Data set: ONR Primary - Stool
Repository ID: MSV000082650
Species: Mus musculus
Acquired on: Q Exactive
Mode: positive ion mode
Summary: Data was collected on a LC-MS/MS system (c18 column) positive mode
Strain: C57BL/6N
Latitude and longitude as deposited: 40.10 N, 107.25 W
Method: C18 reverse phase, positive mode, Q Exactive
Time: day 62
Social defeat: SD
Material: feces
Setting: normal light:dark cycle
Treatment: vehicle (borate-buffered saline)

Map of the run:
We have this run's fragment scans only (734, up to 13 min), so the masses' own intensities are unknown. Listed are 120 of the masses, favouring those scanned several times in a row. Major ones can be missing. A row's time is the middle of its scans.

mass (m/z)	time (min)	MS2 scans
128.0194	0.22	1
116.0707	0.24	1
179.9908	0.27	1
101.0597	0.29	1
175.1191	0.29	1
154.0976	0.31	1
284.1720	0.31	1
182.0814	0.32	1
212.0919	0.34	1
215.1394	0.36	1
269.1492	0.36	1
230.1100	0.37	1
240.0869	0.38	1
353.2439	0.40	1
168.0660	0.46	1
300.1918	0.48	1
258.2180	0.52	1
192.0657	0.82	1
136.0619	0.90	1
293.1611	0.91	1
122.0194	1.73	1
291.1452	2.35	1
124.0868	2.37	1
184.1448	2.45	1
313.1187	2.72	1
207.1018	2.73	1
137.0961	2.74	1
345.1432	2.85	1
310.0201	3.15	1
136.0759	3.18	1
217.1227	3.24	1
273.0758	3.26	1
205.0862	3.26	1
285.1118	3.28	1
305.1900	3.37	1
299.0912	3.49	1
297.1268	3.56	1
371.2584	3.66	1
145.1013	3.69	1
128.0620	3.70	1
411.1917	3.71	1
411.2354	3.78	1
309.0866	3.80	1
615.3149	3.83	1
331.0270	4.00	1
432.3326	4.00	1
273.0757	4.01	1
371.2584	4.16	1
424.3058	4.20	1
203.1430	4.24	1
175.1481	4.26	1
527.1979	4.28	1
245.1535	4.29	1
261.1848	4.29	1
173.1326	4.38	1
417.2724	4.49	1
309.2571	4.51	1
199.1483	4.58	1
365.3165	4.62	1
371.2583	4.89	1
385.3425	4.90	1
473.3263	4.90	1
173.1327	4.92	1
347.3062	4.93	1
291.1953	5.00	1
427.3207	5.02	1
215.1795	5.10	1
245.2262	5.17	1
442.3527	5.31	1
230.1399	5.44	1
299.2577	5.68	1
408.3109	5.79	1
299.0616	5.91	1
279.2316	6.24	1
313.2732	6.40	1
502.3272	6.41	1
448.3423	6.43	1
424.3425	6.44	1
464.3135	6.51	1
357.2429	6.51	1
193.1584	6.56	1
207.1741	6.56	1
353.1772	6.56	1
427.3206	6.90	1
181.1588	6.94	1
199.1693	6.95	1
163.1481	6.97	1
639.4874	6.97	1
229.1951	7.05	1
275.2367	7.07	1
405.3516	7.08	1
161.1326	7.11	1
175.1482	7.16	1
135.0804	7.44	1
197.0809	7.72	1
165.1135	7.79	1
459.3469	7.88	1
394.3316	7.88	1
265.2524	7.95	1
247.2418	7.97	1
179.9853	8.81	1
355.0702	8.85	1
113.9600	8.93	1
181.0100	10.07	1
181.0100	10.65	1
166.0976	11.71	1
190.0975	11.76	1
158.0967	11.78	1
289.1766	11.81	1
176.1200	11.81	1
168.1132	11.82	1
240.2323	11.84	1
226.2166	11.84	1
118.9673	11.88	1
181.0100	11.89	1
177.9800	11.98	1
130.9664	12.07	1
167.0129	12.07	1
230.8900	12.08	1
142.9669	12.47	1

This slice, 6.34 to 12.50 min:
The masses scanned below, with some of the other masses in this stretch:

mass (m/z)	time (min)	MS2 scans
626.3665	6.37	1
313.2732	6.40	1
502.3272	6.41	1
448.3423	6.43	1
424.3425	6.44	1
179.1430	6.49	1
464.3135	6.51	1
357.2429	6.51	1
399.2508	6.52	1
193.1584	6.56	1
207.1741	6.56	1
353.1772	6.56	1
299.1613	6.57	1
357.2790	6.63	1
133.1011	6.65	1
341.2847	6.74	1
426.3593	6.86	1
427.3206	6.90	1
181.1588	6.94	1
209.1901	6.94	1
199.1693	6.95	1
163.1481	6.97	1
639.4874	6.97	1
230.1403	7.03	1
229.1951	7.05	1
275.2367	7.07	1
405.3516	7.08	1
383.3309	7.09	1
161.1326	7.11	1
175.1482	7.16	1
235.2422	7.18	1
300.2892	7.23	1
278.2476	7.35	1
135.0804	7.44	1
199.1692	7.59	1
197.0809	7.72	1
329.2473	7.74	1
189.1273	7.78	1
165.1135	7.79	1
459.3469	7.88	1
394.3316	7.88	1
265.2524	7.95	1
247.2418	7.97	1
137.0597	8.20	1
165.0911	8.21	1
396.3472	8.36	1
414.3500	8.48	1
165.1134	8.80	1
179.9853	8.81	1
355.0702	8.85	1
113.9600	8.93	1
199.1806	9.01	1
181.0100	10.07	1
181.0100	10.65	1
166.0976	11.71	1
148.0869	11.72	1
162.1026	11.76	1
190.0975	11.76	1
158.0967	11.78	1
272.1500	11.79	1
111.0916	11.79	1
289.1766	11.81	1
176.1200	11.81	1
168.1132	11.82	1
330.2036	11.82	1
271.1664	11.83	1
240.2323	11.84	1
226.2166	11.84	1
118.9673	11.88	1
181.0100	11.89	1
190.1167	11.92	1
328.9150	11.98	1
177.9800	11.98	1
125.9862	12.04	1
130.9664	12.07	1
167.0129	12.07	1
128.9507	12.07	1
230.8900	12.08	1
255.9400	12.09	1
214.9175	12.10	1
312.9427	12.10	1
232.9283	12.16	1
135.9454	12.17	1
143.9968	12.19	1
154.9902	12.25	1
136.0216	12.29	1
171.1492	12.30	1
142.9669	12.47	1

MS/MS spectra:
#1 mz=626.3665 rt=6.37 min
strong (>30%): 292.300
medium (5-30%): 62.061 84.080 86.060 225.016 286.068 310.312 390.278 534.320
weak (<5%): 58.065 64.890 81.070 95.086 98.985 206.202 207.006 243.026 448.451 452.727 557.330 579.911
Best ion formula, uncertain: C29H57NO11P+.
Annotated peaks: m/z 62.061 C2H8NO+ | m/z 81.070 C6H9+ | m/z 84.080 C5H10N+ | m/z 86.060 C4H8NO+ | m/z 95.086 C7H11+ | m/z 98.985 H4O4P+ | m/z 225.016 C6H10O7P+ | m/z 243.026 C6H12O8P+ | m/z 286.068 C8H17NO8P+ | m/z 292.300 C20H38N+ | m/z 310.312 C20H40NO+ | m/z 390.278 C20H41NO4P+ | m/z 534.320 C26H49NO8P+ (loss of C3H8O3)

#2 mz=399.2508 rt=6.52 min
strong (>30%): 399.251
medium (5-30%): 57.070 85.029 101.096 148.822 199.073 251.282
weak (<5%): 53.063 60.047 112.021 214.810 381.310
[M+H]+ of C18H39O7P; best candidate, uncertain: Tri(butoxyethyl)phosphate, CCCCOCCOP(=O)(OCCOCCCC)OCCOCCCC.
Annotated peaks: m/z 57.070 C4H9+ | m/z 85.029 C4H5O2+ | m/z 101.096 C6H13O+ | m/z 199.073 C6H16O5P+ | m/z 399.251 C18H40O7P+ precursor
Candidates for C18H39O7P [M+H]+, with the chance of each: 0.62 Tri(butoxyethyl)phosphate, CCCCOCCOP(=O)(OCCOCCCC)OCCOCCCC | 0.09 tris[2-(2-methylpropoxy)ethyl] phosphate, CC(C)COCCOP(=O)(OCCOCC(C)C)OCCOCC(C)C | 0.04 tris(2-butan-2-yloxyethyl) phosphate, CCC(C)OCCOP(=O)(OCCOC(C)CC)OCCOC(C)CC | 0.25 not listed

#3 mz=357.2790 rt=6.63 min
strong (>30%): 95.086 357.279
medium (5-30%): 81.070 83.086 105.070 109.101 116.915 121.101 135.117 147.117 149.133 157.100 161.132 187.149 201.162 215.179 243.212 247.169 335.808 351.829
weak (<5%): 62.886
[M+H-2H2O]+ of C24H40O4; probably Deoxycholic acid, CC(CCC(=O)O)C1CCC2C3CCC4CC(O)CCC4(C)C3CC(O)C12C or a near isomer. Likely class: Steroids and steroid derivatives.
Annotated peaks: m/z 81.070 C6H9+ | m/z 83.086 C6H11+ | m/z 95.086 C7H11+ | m/z 105.070 C8H9+ | m/z 109.101 C8H13+ | m/z 121.101 C9H13+ | m/z 135.117 C10H15+ | m/z 147.117 C11H15+ | m/z 149.133 C11H17+ | m/z 161.132 C12H17+ | m/z 187.149 C14H19+ | m/z 215.179 C16H23+ | m/z 243.212 C18H27+ | m/z 247.169 C16H23O2+ | m/z 357.279 C24H37O2+ precursor
Candidates for C24H40O4 [M+H-2H2O]+, with the chance of each: 0.24 Deoxycholic acid, CC(CCC(=O)O)C1CCC2C3CCC4CC(O)CCC4(C)C3CC(O)C12C | 0.07 Isodeoxycholic acid, CC(CCC(=O)O)C1CCC2C3C(O)CC4CCCCC4(C)C3CC(O)C12C | 0.06 CC(CCC(=O)O)C1CCC2C3CCC4CC(O)CCC4(C)C3C(O)CC12C | 0.04 CC(CCC(=O)O)C1CC(O)C2C3CCC4CC(O)CCC4(C)C3CCC12C | 0.04 CC(CCC(=O)O)C1CCC2C1C(C)CC1C2C(O)CC2CC(O)CCC21C | 0.55 not listed

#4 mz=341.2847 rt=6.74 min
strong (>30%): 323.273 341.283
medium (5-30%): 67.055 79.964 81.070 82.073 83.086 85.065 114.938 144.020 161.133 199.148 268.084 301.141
The ion is C24H37O+. Likely class: Steroids and steroid derivatives. This scan alone may not settle the call.
Annotated peaks: m/z 67.055 C5H7+ | m/z 81.070 C6H9+ | m/z 83.086 C6H11+ | m/z 85.065 C5H9O+ | m/z 161.133 C12H17+ | m/z 199.148 C15H19+ | m/z 323.273 C24H35+ (loss of H2O) | m/z 341.283 C24H37O+ precursor

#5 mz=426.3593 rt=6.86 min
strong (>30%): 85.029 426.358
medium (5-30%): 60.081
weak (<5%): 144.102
The ion is C25H48NO4+.
Annotated peaks: m/z 60.081 C3H10N+ | m/z 85.029 C4H5O2+ | m/z 426.358 C25H48NO4+ precursor

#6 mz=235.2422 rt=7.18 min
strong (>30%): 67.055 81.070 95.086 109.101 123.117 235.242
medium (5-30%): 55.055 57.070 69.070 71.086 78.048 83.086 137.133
The ion is C17H31+.
Annotated peaks: m/z 55.055 C4H7+ | m/z 57.070 C4H9+ | m/z 67.055 C5H7+ | m/z 69.070 C5H9+ | m/z 71.086 C5H11+ | m/z 81.070 C6H9+ | m/z 83.086 C6H11+ | m/z 95.086 C7H11+ | m/z 109.101 C8H13+ | m/z 123.117 C9H15+ | m/z 137.133 C10H17+ (loss of C7H14) | m/z 235.242 C17H31+ precursor
Candidates, with the chance of each: 0.08 heptadeca-8,10-dien-7-ol, CCCCCCC=CC=CC(O)CCCCCC as [M+H-H2O]+ | 0.08 heptadeca-9,11-dien-8-ol, CCCCCC=CC=CC(O)CCCCCCC as [M+H-H2O]+ | 0.08 heptadeca-7,9-dien-6-ol, CCCCCCCC=CC=CC(O)CCCCC as [M+H-H2O]+ | 0.08 3Z,6Z,9Z-Heptadecatriene, CCC=CCC=CCC=CCCCCCCC as [M+H]+ | 0.68 not listed

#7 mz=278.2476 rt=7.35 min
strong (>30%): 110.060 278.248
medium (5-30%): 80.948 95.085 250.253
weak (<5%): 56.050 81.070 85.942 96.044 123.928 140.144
The ion is C18H32NO+.
Annotated peaks: m/z 56.050 C3H6N+ | m/z 81.070 C6H9+ | m/z 95.085 C7H11+ | m/z 96.044 C5H6NO+ | m/z 110.060 C6H8NO+ | m/z 140.144 C9H18N+ | m/z 250.253 C17H32N+ (loss of CO) | m/z 278.248 C18H32NO+ precursor
Candidates for C18H31NO [M+H]+, with the chance of each: 0.22 5-tridecyl-1H-pyrrole-2-carbaldehyde, CCCCCCCCCCCCCc1ccc(C=O)[nH]1 | 0.78 not listed

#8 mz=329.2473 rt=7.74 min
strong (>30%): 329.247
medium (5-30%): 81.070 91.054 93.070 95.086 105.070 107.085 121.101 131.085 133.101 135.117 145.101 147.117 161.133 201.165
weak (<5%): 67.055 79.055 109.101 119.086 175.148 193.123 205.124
The ion is C22H33O2+.
Annotated peaks: m/z 67.055 C5H7+ | m/z 79.055 C6H7+ | m/z 81.070 C6H9+ | m/z 91.054 C7H7+ | m/z 93.070 C7H9+ | m/z 95.086 C7H11+ | m/z 105.070 C8H9+ | m/z 107.085 C8H11+ | m/z 109.101 C8H13+ | m/z 119.086 C9H11+ | m/z 121.101 C9H13+ | m/z 131.085 C10H11+ | m/z 133.101 C10H13+ | m/z 135.117 C10H15+ | m/z 145.101 C11H13+ | m/z 147.117 C11H15+ | m/z 161.133 C12H17+ | m/z 175.148 C13H19+ | m/z 193.123 C12H17O2+ | m/z 201.165 C15H21+ | m/z 329.247 C22H33O2+ precursor

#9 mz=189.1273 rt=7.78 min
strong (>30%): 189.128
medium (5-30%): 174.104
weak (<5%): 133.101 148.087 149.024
The ion is C13H17O+.
Annotated peaks: m/z 133.101 C10H13+ (loss of C3H4O) | m/z 174.104 C12H14O+• | m/z 189.128 C13H17O+ precursor
Candidates, with the chance of each: 0.06 COC(=O)Cc1ccc(C(C)(C)C)cc1 as [M+H-H2O]+ | 0.03 4-methyl-3,5-bis(prop-2-enyl)phenol, C=CCc1cc(O)cc(CC=C)c1C as [M+H]+ | 0.03 3,4,5,6,7-pentamethyl-1-benzofuran, Cc1c(C)c(C)c2c(C)coc2c1C as [M+H]+ | 0.88 not listed

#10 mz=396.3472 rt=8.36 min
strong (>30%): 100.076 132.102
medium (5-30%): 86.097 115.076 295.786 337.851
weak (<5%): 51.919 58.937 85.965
Tentatively the lipid FA 18:1 amide of leucine (C24H45NO3, [M+H]+).
Annotated peaks: m/z 86.097 C5H12N+ | m/z 100.076 C5H10NO+ | m/z 115.076 C6H11O2+ | m/z 132.102 C6H14NO2+

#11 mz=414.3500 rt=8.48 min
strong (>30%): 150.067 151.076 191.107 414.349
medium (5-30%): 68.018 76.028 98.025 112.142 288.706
Tentative formulas, best first: C24H49NO2P+, score 0.11.

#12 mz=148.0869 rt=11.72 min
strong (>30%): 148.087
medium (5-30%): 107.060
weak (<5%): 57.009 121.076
The ion is C8H10N3+. Possibly formed in the source.
Annotated peaks: m/z 107.060 C6H7N2+ (loss of C2H3N) | m/z 121.076 C7H9N2+ (loss of HCN) | m/z 148.087 C8H10N3+ precursor

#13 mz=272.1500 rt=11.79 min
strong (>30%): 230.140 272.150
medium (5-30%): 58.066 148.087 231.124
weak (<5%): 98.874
Best ion formula, uncertain: C14H18N5O+. This ion alone may not settle the call.
Annotated peaks: m/z 58.066 C3H8N+ | m/z 148.087 C8H10N3+ | m/z 230.140 C12H16N5+ (loss of C2H2O) | m/z 231.124 C12H15N4O+ (loss of C2H3N) | m/z 272.150 C14H18N5O+ precursor

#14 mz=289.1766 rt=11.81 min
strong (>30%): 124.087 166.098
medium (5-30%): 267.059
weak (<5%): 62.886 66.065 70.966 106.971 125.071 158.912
C14H21N6O+; most likely C14H20N6O as [M+H]+. No structure assigned.
Annotated peaks: m/z 124.087 C6H10N3+ | m/z 125.071 C6H9N2O+ | m/z 166.098 C8H12N3O+

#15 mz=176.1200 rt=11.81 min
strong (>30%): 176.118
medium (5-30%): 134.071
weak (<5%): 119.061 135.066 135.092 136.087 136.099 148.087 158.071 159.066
The ion is C10H14N3+.
Annotated peaks: m/z 119.061 C7H7N2+ (loss of C3H7N) | m/z 134.071 C7H8N3+ (loss of C3H6) | m/z 135.092 C8H11N2+ (loss of C2H3N) | m/z 136.087 C7H10N3+ (loss of C3H4) | m/z 136.099 C8H12N2+• | m/z 148.087 C8H10N3+ (loss of C2H4) | m/z 176.118 C10H14N3+ precursor

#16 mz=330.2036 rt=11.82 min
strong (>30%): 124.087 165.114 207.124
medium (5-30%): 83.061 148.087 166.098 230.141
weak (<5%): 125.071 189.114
The ion is C16H24N7O+. This ion alone may not settle the call.
Annotated peaks: m/z 83.061 C4H7N2+ | m/z 124.087 C6H10N3+ | m/z 148.087 C8H10N3+ | m/z 165.114 C8H13N4+ | m/z 166.098 C8H12N3O+ | m/z 207.124 C10H15N4O+ | m/z 230.141 C12H16N5+

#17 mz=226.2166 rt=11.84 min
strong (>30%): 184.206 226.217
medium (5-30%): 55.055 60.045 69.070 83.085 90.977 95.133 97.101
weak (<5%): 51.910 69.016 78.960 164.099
The ion is C14H28NO+.
Annotated peaks: m/z 55.055 C4H7+ | m/z 60.045 C2H6NO+ | m/z 69.070 C5H9+ | m/z 83.085 C6H11+ | m/z 97.101 C7H13+ | m/z 184.206 C12H26N+ (loss of C2H2O) | m/z 226.217 C14H28NO+ precursor

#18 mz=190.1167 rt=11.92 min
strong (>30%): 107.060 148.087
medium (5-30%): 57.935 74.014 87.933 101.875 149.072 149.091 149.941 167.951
Best ion formula, uncertain: C10H13N4+. What was isolated is the M+1 isotope of that ion.

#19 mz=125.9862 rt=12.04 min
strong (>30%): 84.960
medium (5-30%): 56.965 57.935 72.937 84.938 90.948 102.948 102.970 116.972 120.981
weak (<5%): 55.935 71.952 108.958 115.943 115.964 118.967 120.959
Reads as inorganic or metal-containing ion.

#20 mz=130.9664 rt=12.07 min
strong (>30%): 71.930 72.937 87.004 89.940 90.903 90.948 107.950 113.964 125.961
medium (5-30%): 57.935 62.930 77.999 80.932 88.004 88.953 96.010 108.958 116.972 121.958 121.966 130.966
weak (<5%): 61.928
Reads as inorganic or metal-containing ion.

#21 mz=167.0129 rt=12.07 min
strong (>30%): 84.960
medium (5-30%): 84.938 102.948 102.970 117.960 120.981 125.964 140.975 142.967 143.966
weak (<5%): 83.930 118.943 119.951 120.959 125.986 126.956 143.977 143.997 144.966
Reads as inorganic or metal-containing ion.

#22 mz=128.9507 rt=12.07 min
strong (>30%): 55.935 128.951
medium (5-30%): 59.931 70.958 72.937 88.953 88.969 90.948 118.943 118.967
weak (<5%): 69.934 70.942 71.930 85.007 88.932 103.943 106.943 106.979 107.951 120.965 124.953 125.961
Reads as inorganic or metal-containing ion.

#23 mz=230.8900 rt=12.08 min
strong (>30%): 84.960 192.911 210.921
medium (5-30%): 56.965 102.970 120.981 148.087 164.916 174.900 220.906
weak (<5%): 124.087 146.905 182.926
Reads as inorganic or metal-containing ion.

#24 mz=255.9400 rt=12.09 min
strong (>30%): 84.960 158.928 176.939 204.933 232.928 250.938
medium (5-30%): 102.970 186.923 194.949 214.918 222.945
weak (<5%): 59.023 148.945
Reads as inorganic or metal-containing ion.

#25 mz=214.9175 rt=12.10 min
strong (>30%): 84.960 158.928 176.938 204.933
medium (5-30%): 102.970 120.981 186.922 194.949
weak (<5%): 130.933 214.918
Reads as inorganic or metal-containing ion.

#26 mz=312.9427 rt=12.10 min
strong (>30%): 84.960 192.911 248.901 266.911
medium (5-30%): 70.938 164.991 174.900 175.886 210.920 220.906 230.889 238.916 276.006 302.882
Reads as inorganic or metal-containing ion.

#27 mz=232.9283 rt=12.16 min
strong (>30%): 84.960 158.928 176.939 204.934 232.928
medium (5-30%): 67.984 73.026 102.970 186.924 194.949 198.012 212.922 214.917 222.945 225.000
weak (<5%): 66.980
Reads as inorganic or metal-containing ion.

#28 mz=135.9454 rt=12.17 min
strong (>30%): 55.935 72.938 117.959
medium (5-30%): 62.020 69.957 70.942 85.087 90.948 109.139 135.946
Reads as inorganic or metal-containing ion.

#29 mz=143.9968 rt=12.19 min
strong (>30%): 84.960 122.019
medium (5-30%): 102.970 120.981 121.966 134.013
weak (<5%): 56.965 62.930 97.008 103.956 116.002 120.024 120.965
Reads as inorganic or metal-containing ion. This scan alone may not settle the call.

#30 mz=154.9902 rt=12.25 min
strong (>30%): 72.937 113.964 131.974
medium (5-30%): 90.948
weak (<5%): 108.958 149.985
Reads as inorganic or metal-containing ion.

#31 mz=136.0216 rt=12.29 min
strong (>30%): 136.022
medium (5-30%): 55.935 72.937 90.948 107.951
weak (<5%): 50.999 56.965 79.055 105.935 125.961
Reads as inorganic or metal-containing ion.

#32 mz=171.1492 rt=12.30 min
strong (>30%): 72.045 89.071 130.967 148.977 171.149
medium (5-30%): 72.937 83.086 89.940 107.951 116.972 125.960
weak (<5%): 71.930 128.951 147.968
Best ion formula, uncertain: C9H19N2O+. Much of the strong signal is not assigned to this ion.

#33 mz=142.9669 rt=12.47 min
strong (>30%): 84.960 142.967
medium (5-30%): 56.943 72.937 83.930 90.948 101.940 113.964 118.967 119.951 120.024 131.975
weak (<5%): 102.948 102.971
Reads as inorganic or metal-containing ion.

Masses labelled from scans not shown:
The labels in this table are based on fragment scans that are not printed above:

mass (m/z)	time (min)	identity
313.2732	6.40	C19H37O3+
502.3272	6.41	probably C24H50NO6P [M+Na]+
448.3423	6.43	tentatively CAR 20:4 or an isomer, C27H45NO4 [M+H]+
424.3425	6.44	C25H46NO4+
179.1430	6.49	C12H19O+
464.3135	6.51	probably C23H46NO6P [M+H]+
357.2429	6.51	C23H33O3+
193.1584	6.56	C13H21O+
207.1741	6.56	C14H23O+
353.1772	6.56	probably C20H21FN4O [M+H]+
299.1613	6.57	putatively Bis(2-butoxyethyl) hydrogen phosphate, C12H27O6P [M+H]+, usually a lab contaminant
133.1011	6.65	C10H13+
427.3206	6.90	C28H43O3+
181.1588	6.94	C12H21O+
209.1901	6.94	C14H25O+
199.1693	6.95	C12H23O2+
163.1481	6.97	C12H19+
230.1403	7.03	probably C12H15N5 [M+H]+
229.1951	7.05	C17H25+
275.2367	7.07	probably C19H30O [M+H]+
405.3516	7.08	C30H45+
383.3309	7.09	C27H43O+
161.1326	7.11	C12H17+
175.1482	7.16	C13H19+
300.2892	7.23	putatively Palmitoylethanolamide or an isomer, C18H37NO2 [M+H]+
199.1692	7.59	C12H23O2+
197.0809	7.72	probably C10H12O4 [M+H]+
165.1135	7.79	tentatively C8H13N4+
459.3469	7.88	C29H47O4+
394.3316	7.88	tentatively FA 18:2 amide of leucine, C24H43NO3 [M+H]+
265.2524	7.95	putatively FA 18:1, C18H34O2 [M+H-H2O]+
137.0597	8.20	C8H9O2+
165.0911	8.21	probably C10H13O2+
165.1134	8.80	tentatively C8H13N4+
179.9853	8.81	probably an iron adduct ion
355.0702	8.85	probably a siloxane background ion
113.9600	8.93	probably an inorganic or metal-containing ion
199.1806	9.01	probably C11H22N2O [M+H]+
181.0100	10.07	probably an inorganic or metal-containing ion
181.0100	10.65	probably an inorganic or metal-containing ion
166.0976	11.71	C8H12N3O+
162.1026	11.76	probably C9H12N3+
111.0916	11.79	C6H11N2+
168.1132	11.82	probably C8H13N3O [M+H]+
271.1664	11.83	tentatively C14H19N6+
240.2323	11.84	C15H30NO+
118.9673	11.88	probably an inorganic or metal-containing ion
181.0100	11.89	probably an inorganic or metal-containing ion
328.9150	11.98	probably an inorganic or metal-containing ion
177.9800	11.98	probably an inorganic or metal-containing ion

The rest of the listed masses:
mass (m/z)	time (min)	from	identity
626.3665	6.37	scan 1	tentatively C29H57NO11P+
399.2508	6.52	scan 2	tentatively Tri(butoxyethyl)phosphate, C18H39O7P [M+H]+, usually a lab contaminant
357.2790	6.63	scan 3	likely Deoxycholic acid or an isomer, C24H40O4 [M+H-2H2O]+
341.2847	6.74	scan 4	probably C24H37O+
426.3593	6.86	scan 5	C25H48NO4+
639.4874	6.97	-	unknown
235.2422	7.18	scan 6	C17H31+
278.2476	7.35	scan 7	C18H32NO+
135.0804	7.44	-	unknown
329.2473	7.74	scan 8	C22H33O2+
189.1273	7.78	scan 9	C13H17O+
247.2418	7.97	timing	probably [M+H-2H2O]+ of the molecule that gives 265.2524 (putatively FA 18:1)
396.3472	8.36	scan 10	tentatively FA 18:1 amide of leucine, C24H45NO3 [M+H]+
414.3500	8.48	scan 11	unknown
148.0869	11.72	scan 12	C8H10N3+
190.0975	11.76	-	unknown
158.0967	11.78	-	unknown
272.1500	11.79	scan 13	tentatively C14H18N5O+
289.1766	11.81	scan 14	probably C14H20N6O [M+H]+
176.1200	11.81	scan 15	C10H14N3+
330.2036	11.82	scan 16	probably C16H24N7O+
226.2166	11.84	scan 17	C14H28NO+
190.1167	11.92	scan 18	perhaps an isotope peak of C10H13N4+
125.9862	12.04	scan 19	probably an inorganic or metal-containing ion
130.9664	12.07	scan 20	probably an inorganic or metal-containing ion
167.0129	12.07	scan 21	probably an inorganic or metal-containing ion
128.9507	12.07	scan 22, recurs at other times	probably an inorganic or metal-containing ion (perhaps background, or a peak's tail)
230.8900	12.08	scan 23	probably an inorganic or metal-containing ion
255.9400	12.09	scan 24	probably an inorganic or metal-containing ion
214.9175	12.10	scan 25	probably an inorganic or metal-containing ion
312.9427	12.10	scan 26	probably an inorganic or metal-containing ion
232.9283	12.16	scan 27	probably an inorganic or metal-containing ion
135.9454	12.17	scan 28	probably an inorganic or metal-containing ion
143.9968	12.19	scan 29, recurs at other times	probably an inorganic or metal-containing ion (perhaps background, or a peak's tail)
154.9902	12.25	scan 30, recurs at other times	probably an inorganic or metal-containing ion (perhaps background, or a peak's tail)
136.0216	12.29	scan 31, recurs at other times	probably an inorganic or metal-containing ion (perhaps background, or a peak's tail)
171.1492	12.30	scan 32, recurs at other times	tentatively C9H19N2O+ (the spectrum may be mixed) (perhaps background, or a peak's tail)
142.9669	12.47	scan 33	probably an inorganic or metal-containing ion

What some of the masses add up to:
- At 7.95 min, 2 masses probably come from one molecule, putatively FA 18:1 (C18H34O2): 265.2524 [M+H-H2O]+ and 247.2418 [M+H-2H2O]+.